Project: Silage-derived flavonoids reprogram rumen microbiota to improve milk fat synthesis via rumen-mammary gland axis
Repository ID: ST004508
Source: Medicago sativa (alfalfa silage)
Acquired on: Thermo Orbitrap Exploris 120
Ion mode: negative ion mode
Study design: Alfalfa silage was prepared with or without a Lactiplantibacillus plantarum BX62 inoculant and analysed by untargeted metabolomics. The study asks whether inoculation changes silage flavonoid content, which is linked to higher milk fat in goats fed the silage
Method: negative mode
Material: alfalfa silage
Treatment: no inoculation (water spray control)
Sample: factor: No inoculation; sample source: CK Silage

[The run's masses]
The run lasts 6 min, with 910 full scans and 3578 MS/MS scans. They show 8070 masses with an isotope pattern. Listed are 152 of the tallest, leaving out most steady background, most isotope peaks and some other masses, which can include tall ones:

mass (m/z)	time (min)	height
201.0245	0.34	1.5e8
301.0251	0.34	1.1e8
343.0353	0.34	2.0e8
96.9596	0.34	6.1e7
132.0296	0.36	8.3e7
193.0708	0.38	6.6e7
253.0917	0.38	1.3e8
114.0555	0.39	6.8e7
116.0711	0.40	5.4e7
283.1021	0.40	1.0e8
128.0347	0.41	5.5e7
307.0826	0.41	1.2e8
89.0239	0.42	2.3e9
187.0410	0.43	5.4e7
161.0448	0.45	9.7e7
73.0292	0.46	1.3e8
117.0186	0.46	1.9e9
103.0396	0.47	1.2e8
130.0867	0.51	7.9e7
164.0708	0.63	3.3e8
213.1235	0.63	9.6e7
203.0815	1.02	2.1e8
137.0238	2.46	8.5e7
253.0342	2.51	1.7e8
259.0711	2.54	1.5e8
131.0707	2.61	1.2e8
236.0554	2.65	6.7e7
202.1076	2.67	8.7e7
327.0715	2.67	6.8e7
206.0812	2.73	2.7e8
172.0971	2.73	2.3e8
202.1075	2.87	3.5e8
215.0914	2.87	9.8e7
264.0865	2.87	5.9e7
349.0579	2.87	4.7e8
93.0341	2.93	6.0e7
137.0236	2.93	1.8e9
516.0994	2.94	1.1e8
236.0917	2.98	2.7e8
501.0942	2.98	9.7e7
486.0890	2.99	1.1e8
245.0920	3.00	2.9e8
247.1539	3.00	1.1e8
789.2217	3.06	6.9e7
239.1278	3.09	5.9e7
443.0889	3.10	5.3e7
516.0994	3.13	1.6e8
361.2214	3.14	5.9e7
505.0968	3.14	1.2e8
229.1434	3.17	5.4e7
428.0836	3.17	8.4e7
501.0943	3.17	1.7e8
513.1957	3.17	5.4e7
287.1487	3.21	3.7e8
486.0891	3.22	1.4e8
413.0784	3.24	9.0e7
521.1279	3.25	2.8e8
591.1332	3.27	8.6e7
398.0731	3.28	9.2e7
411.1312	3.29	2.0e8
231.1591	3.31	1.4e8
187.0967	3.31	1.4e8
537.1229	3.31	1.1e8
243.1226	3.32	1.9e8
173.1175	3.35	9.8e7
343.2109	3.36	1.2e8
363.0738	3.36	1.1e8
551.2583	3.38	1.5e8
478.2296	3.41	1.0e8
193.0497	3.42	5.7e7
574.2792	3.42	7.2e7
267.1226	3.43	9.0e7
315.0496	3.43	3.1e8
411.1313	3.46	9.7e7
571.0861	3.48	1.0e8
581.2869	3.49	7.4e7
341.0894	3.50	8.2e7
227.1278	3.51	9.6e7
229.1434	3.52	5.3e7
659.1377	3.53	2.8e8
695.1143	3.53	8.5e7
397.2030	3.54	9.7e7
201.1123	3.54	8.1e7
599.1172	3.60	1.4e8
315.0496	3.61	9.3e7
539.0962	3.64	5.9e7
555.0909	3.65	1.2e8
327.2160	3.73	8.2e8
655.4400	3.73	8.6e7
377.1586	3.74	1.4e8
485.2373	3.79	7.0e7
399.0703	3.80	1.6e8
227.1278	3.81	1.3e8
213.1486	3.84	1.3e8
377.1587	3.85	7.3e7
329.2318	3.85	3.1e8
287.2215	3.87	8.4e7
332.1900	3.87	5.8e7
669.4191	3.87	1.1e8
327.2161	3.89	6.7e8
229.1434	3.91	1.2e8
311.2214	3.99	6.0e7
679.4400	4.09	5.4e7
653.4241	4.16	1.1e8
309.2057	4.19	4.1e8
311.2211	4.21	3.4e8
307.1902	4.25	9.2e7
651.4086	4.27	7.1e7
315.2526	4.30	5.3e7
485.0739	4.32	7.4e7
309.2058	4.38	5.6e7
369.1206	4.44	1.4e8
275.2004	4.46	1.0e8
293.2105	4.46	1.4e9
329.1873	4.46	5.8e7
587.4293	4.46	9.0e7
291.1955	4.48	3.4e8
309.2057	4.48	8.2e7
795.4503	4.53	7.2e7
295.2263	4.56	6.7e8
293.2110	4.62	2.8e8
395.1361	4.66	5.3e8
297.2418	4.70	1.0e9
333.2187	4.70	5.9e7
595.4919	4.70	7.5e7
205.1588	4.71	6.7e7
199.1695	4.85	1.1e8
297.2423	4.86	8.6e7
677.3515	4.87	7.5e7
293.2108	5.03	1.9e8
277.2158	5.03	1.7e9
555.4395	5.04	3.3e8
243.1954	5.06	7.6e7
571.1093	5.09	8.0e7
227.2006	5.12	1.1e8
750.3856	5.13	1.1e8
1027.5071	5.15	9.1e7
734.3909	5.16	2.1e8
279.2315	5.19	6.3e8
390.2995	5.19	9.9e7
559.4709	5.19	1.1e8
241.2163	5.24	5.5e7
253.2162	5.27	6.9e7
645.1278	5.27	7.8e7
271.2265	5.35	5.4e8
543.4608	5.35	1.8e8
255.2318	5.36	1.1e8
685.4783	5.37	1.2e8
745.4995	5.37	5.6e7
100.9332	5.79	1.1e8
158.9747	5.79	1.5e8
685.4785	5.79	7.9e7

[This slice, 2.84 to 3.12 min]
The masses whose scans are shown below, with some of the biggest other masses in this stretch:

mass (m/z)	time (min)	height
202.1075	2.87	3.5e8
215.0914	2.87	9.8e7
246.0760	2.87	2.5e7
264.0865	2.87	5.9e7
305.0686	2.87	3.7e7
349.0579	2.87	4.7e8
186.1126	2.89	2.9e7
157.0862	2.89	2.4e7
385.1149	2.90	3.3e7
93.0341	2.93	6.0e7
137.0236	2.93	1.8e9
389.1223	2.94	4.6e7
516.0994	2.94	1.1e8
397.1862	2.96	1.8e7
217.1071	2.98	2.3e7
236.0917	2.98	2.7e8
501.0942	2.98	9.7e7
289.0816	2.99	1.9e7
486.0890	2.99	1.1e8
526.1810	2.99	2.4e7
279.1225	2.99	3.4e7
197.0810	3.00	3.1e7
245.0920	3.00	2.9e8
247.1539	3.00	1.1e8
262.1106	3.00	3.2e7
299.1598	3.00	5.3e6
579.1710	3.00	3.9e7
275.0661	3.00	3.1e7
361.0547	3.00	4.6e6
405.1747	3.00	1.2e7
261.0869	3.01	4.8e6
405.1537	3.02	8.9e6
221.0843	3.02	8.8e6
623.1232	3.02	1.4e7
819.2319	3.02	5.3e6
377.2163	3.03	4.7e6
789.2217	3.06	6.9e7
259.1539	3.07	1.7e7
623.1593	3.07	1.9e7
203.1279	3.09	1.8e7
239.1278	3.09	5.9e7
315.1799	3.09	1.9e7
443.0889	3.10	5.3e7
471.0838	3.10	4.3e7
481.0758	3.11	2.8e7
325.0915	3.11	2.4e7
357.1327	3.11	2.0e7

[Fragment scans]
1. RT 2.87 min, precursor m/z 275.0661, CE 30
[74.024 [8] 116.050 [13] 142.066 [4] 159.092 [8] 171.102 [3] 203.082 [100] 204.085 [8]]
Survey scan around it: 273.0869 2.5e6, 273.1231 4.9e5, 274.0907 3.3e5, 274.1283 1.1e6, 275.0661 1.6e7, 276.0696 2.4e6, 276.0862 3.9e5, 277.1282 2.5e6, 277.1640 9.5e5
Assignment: Ion C13H11N2O5-, likely [M-H]- of C13H12N2O5; structure open. Confidence 1.00. Likely class: Carboxylic acids and derivatives.
Candidates for C13H12N2O5 [M-H]-, with the chance of each: O=C(O)C(=O)NC(Cc1c[nH]c2ccccc12)C(=O)O (in silico), p=0.19 | not listed, p=0.81
Peak assignments: 74.024 C2H4NO2- | 116.050 C8H6N- | 159.092 C10H11N2- | 203.082 C11H11N2O2-

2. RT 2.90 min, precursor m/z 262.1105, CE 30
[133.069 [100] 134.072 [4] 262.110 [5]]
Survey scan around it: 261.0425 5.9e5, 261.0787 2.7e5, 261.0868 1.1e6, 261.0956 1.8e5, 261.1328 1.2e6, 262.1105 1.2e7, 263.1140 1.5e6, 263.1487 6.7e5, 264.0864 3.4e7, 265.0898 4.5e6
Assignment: Ion C11H20NO4S-, likely [M-H]- of C11H21NO4S; structure open. Confidence 0.99.
Candidates for C11H21NO4S [M-H]-, with the chance of each: 2-acetamido-3-(6-hydroxyhexylsulfanyl)propanoic acid, CC(=O)NC(CSCCCCCCO)C(=O)O, p=0.46 | not listed, p=0.54
Peak assignments: 133.069 C6H13OS- | 262.110 C11H20NO4S- (precursor)

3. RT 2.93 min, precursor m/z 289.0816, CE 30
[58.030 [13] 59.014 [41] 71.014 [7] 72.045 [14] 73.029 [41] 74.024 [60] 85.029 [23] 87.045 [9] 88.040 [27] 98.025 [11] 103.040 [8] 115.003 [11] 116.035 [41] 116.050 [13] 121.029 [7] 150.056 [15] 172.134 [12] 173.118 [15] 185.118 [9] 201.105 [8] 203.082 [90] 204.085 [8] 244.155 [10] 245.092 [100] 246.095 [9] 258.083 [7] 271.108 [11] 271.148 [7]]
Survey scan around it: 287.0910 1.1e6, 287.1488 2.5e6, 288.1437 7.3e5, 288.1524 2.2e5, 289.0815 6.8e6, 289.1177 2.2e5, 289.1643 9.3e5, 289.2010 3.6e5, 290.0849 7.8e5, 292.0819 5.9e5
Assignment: Ion C14H13N2O5-, likely [M-H]- of C14H14N2O5; structure open. Confidence 0.99.
Peak assignments: 58.030 C2H4NO- | 59.014 C2H3O2- | 71.014 C3H3O2- | 72.045 C3H6NO- | 73.029 C3H5O2- | 74.024 C2H4NO2- | 85.029 C4H5O2- | 87.045 C4H7O2- | 88.040 C3H6NO2- | 98.025 C4H4NO2- | 103.040 C4H7O3- | 115.003 C4H3O4- | 116.035 C4H6NO3- | 116.050 C8H6N- | 121.029 C7H5O2- | 150.056 C8H8NO2- | 203.082 C11H11N2O2- | 245.092 C13H13N2O3-

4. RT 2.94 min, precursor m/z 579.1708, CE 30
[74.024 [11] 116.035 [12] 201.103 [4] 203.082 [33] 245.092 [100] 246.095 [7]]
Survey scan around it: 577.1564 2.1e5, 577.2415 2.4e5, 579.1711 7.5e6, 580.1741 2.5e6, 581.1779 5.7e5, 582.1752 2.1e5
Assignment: Elutes with scan 3, and the two masses fit one molecule, C14H14N2O5, as [M-H]- there and [2M-H]- here. The ion is then C28H27N4O10-.
Peak assignments: 74.024 C2H4NO2- | 116.035 C4H6NO3- | 203.082 C11H11N2O2- | 245.092 C13H13N2O3-

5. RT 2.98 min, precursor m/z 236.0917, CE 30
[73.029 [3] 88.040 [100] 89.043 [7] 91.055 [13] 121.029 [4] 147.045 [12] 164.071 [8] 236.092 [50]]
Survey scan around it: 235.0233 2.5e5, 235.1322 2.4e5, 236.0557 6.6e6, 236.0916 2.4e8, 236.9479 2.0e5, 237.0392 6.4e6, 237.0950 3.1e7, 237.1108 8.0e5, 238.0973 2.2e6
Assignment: Composition C12H14NO4-; not identified further. Confidence 1.00. Likely class: Carboxylic acids and derivatives.
Peak assignments: 88.040 C3H6NO2- | 91.055 C7H7- | 121.029 C7H5O2- | 147.045 C9H7O2- | 164.071 C9H10NO2- | 236.092 C12H14NO4- (precursor)

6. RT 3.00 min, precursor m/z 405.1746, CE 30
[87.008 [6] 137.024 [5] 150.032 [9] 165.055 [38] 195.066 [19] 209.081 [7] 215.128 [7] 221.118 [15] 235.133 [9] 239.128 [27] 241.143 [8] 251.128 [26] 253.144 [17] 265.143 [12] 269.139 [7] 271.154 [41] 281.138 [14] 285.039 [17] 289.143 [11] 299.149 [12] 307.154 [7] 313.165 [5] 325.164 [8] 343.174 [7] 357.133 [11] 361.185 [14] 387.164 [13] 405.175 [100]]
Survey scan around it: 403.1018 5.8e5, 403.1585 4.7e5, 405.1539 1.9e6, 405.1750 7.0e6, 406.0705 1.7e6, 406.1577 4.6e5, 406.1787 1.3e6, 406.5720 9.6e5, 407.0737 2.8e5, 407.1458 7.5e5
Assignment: Composition C18H29O10-; not identified further. Confidence 0.97.
Peak assignments: 87.008 C3H3O3- | 137.024 C7H5O3- | 150.032 C8H6O3-• | 165.055 C9H9O3- | 195.066 C10H11O4- | 209.081 C11H13O4- | 215.128 C11H19O4- | 221.118 C13H17O3- | 235.133 C14H19O3- | 239.128 C13H19O4- | 241.143 C13H21O4- | 251.128 C14H19O4- | 253.144 C14H21O4- | 265.143 C15H21O4- | 269.139 C14H21O5- | 271.154 C14H23O5- | 281.138 C15H21O5- | 289.143 C17H21O4- | 299.149 C15H23O6- | 307.154 C17H23O5- | 313.165 C16H25O6- | 325.164 C17H25O6- | 343.174 C17H27O7- | 361.185 C17H29O8- | 387.164 C18H27O9- | 405.175 C18H29O10- (precursor)

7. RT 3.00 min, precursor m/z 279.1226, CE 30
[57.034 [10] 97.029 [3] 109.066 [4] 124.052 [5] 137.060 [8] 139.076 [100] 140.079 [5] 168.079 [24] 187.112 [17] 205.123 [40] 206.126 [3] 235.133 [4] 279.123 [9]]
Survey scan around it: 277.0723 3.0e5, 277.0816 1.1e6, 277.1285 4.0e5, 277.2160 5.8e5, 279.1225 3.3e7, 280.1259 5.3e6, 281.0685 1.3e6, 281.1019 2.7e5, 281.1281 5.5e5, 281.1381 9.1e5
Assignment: Ion C15H19O5-, likely [M-H]- of C15H20O5; structure open. Confidence 1.00.
Candidates for C15H20O5 [M-H]-, with the chance of each: Phaseic acid, CC(C=CC1(O)C2(C)COC1(C)CC(=O)C2)=CC(=O)O, p=0.27 | CC(C=CC12OCC1(O)CC(=O)CC2(C)C)=CC(=O)O, p=0.04 | not listed, p=0.69
Peak assignments: 57.034 C3H5O- | 109.066 C7H9O- | 137.060 C8H9O2- | 139.076 C8H11O2- | 168.079 C9H12O3-• | 187.112 C13H15O- | 205.123 C13H17O2- | 235.133 C14H19O3- | 279.123 C15H19O5- (precursor)

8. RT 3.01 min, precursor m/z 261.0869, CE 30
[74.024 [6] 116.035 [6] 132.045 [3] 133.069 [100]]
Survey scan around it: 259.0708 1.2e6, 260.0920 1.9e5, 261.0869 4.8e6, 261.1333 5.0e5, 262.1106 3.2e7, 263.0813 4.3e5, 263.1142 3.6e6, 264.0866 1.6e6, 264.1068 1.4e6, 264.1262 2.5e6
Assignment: Tentative composition C13H13N2O4-. This spectrum alone may not be enough to confirm it. Some main peaks are unassigned, so the spectrum may be mixed.

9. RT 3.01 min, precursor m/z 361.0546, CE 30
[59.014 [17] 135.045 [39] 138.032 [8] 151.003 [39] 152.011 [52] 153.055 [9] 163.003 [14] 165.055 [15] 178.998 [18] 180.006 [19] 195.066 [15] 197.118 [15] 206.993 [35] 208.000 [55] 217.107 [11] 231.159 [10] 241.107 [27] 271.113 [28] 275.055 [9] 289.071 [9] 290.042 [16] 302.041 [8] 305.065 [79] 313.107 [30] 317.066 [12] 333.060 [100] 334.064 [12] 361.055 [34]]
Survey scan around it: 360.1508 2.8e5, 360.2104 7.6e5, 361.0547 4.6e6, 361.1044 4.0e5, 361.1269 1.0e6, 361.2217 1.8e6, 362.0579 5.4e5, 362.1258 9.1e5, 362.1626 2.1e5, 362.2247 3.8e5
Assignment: Tentative composition C17H13O9-. Confidence 0.60.
Peak assignments: 59.014 C2H3O2- | 135.045 C8H7O2- | 152.011 C7H4O4-• | 165.055 C9H9O3- | 275.055 C14H11O6- | 289.071 C15H13O6- | 290.042 C14H10O7-• | 305.065 C15H13O7- | 317.066 C16H13O7- | 333.060 C16H13O8- | 361.055 C17H13O9- (precursor)

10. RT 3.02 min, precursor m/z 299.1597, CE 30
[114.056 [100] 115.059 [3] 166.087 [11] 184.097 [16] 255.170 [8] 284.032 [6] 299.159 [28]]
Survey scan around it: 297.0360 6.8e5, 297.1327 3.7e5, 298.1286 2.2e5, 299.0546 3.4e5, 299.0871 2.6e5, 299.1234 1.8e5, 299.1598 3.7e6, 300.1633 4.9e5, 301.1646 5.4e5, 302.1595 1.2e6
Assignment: Ion C14H23N2O5-, likely [M-H]- of C14H24N2O5; structure open. Confidence 0.99. Likely class: Carboxylic acids and derivatives.
Peak assignments: 114.056 C5H8NO2- | 166.087 C9H12NO2- | 184.097 C9H14NO3- | 255.170 C13H23N2O3- | 299.159 C14H23N2O5- (precursor)

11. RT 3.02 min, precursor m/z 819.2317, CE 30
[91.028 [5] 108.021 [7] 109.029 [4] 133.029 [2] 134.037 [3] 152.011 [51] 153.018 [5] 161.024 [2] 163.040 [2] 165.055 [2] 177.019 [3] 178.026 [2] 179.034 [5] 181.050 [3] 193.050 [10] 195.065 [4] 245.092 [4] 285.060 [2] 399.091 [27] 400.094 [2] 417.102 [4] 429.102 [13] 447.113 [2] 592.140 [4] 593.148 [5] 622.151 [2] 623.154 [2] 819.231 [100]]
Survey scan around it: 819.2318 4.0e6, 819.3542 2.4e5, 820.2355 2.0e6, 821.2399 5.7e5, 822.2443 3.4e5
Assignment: Ion C38H43O20-, likely [M-H]- of C38H44O20; structure open. Confidence 0.94.
Candidates for C38H44O20 [M-H]-, with the chance of each: COc1cc(C(O)C(CO)Oc2ccc(C=CC(=O)OCC3(O)COC(OC4C(Oc5ccc(O)c(C(=O)O)c5)OC(CO)C(O)C4O)C3O)cc2OC)ccc1O (in silico), p=0.08 | COc1cc(C=CC(=O)OCC2(O)COC(OC3C(Oc4ccc(O)c(C(=O)O)c4)OCC(O)C3O)C2O)ccc1OC(CO)C(O)c1cc(OC)c(O)c(OC)c1 (in silico), p=0.04 | not listed, p=0.88
Peak assignments: 108.021 C6H4O2-• | 109.029 C6H5O2- | 152.011 C7H4O4-• | 153.018 C7H5O4- | 163.040 C9H7O3- | 165.055 C9H9O3- | 177.019 C9H5O4- | 179.034 C9H7O4- | 181.050 C9H9O4- | 193.050 C10H9O4- | 195.065 C10H11O4- | 285.060 C12H13O8- | 399.091 C17H19O11- | 417.102 C17H21O12- | 429.102 C18H21O12- | 593.148 C27H29O15- | 819.231 C38H43O20- (precursor)

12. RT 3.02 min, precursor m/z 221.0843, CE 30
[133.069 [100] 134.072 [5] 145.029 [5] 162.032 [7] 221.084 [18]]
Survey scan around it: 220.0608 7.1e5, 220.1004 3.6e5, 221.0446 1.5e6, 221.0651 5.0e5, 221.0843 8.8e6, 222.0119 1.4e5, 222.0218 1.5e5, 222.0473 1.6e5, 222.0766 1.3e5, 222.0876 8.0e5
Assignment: Ion C9H17O4S-, likely [M-H]- of C9H18O4S; structure open. Confidence 0.98.
Peak assignments: 133.069 C6H13OS- | 221.084 C9H17O4S- (precursor)

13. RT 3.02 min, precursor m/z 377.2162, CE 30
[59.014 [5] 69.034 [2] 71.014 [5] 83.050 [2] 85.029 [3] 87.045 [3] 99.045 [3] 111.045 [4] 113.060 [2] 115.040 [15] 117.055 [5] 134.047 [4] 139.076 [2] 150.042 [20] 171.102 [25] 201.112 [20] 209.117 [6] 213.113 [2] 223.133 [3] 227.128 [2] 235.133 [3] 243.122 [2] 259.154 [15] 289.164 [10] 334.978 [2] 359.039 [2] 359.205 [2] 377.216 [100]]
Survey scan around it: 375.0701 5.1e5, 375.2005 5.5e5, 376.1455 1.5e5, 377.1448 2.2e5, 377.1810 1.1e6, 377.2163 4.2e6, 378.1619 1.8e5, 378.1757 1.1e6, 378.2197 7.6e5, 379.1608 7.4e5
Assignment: Tentative composition C18H33O8-. Confidence 0.59.
Peak assignments: 59.014 C2H3O2- | 69.034 C4H5O- | 71.014 C3H3O2- | 83.050 C5H7O- | 85.029 C4H5O2- | 87.045 C4H7O2- | 99.045 C5H7O2- | 111.045 C6H7O2- | 113.060 C6H9O2- | 115.040 C5H7O3- | 117.055 C5H9O3- | 139.076 C8H11O2- | 171.102 C9H15O3- | 201.112 C10H17O4- | 213.113 C11H17O4- | 227.128 C12H19O4- | 243.122 C12H19O5- | 259.154 C13H23O5- | 289.164 C14H25O6- | 377.216 C18H33O8- (precursor)

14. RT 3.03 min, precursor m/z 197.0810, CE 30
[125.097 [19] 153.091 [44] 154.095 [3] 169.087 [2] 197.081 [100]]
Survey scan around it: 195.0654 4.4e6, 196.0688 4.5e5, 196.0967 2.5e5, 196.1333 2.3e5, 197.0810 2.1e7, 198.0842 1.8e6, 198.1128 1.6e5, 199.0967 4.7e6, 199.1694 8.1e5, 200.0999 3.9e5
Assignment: Tentative composition C10H13O4-. Confidence 0.66.
Peak assignments: 125.097 C8H13O- | 153.091 C9H13O2- | 197.081 C10H13O4- (precursor)

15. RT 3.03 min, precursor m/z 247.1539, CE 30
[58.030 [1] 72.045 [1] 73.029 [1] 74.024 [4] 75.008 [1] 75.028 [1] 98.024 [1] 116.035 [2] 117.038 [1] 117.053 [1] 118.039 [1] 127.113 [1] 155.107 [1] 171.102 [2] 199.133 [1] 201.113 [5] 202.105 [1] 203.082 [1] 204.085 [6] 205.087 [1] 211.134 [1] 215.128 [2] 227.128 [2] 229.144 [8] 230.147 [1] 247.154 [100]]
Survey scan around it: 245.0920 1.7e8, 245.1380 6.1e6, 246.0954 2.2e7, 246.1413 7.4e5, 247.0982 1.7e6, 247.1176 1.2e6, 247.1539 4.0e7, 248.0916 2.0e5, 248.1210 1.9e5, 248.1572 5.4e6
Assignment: Composition C12H23O5-; not identified further.

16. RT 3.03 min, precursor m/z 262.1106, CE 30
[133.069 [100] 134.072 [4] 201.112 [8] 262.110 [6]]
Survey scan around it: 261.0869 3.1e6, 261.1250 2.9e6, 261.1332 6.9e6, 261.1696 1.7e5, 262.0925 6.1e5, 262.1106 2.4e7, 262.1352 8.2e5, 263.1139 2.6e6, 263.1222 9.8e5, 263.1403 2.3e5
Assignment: Composition C11H20NO4S-; not identified further. Confidence 0.99. Likely class: Carboxylic acids and derivatives.
Peak assignments: 133.069 C6H13OS- | 201.112 C10H17O4- | 262.110 C11H20NO4S- (precursor)

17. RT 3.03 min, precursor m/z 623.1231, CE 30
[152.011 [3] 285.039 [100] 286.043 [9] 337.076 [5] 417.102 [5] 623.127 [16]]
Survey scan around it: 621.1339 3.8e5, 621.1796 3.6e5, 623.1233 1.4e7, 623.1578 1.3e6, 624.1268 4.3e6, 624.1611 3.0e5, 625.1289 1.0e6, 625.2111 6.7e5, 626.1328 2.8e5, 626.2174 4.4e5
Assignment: Ion C27H27O17-, likely [M-H]- of C27H28O17; structure open. Confidence 0.98. Likely class: Flavonoids.
Peak assignments: 285.039 C15H9O6- | 337.076 C12H17O11- | 417.102 C17H21O12- | 623.127 C27H27O17- (precursor)

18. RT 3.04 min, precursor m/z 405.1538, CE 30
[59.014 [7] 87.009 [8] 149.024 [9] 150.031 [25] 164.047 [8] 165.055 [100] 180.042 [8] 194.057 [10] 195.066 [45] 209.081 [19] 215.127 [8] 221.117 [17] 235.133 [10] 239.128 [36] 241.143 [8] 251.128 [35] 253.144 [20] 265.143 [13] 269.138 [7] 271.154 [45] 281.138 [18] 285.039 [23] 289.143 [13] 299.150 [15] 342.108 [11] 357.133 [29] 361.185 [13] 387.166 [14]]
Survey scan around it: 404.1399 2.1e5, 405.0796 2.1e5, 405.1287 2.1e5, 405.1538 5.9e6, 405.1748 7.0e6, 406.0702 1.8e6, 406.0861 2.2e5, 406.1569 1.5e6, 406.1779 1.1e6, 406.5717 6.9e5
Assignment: Ion C21H25O8-, likely [M-H]- of C21H26O8; structure open. Confidence 0.99.
Candidates for C21H26O8 [M-H]-, with the chance of each: COc1cc(C(O)C(CO)Oc2c(OC)cc(C=CCO)cc2OC)ccc1O, p=0.49 | not listed, p=0.51
Peak assignments: 59.014 C2H3O2- | 87.009 C3H3O3- | 149.024 C8H5O3- | 150.031 C8H6O3-• | 165.055 C9H9O3- | 195.066 C10H11O4- | 209.081 C11H13O4- | 215.127 C11H19O4- | 221.117 C13H17O3- | 235.133 C14H19O3- | 239.128 C13H19O4- | 241.143 C13H21O4- | 251.128 C14H19O4- | 253.144 C14H21O4- | 265.143 C15H21O4- | 269.138 C14H21O5- | 281.138 C15H21O5- | 289.143 C17H21O4- | 357.133 C20H21O6-

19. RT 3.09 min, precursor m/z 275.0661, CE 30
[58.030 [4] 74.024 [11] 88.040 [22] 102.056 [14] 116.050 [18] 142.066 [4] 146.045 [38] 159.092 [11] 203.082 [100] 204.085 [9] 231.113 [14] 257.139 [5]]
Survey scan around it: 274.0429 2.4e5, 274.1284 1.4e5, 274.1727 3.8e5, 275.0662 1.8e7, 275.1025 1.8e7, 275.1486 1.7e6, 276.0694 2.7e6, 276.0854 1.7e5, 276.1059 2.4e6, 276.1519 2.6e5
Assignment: Ion C13H11N2O5-, likely [M-H]- of C13H12N2O5; structure open. Confidence 0.96. Likely class: Carboxylic acids and derivatives.
Candidates for C13H12N2O5 [M-H]-, with the chance of each: O=C(O)C(=O)NC(Cc1c[nH]c2ccccc12)C(=O)O (in silico), p=0.19 | not listed, p=0.81
Peak assignments: 58.030 C2H4NO- | 74.024 C2H4NO2- | 88.040 C3H6NO2- | 116.050 C8H6N- | 142.066 C10H8N- | 159.092 C10H11N2- | 203.082 C11H11N2O2-

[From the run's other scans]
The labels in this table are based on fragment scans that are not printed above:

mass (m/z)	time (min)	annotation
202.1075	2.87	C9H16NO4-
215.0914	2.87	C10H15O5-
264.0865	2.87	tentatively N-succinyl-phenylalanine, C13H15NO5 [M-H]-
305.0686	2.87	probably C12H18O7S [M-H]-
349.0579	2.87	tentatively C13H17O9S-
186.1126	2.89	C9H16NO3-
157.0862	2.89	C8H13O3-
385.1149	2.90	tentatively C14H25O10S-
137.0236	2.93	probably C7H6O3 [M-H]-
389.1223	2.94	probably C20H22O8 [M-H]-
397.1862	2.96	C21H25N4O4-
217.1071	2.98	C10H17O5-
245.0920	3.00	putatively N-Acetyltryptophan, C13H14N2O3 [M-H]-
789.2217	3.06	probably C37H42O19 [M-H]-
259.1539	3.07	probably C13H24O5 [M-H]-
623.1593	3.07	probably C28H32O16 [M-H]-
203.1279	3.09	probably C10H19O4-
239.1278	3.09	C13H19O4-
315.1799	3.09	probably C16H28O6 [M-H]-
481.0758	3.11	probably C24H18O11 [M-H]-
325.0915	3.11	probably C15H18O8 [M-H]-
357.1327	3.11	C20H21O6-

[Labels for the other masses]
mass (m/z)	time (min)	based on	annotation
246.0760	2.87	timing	probably [M-H-H2O]- of the molecule that gives 264.0865 (tentatively N-succinyl-phenylalanine)
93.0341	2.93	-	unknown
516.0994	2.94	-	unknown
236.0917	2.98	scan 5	C12H14NO4-
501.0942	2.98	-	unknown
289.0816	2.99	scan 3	probably C14H14N2O5 [M-H]-
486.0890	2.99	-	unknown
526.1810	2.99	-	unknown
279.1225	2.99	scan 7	probably C15H20O5 [M-H]-
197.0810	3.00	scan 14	tentatively C10H13O4-
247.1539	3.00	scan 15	probably C12H23O5-
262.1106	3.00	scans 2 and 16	probably C11H21NO4S [M-H]-
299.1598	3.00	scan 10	probably C14H24N2O5 [M-H]-
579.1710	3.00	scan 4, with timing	probably [2M-H]- of the molecule that gives 289.0816 (C14H14N2O5)
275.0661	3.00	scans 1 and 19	probably C13H12N2O5 [M-H]-
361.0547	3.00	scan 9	tentatively C17H13O9-
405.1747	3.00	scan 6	C18H29O10-
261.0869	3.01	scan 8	tentatively C13H13N2O4- (the spectrum may be mixed)
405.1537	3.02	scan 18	probably C21H26O8 [M-H]-
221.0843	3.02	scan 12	probably C9H18O4S [M-H]-
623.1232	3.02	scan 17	probably C27H28O17 [M-H]-
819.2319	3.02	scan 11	probably C38H44O20 [M-H]-
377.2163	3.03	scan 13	tentatively C18H33O8-
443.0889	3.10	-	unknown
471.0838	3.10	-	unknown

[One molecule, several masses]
- At 2.87 min, 2 masses probably come from one molecule, tentatively N-succinyl-phenylalanine (C13H15NO5): 264.0865 [M-H]- and 246.0760 [M-H-H2O]-.
- At 2.99 min, 2 masses probably come from one molecule, C14H14N2O5: 289.0816 [M-H]- and 579.1710 [2M-H]-.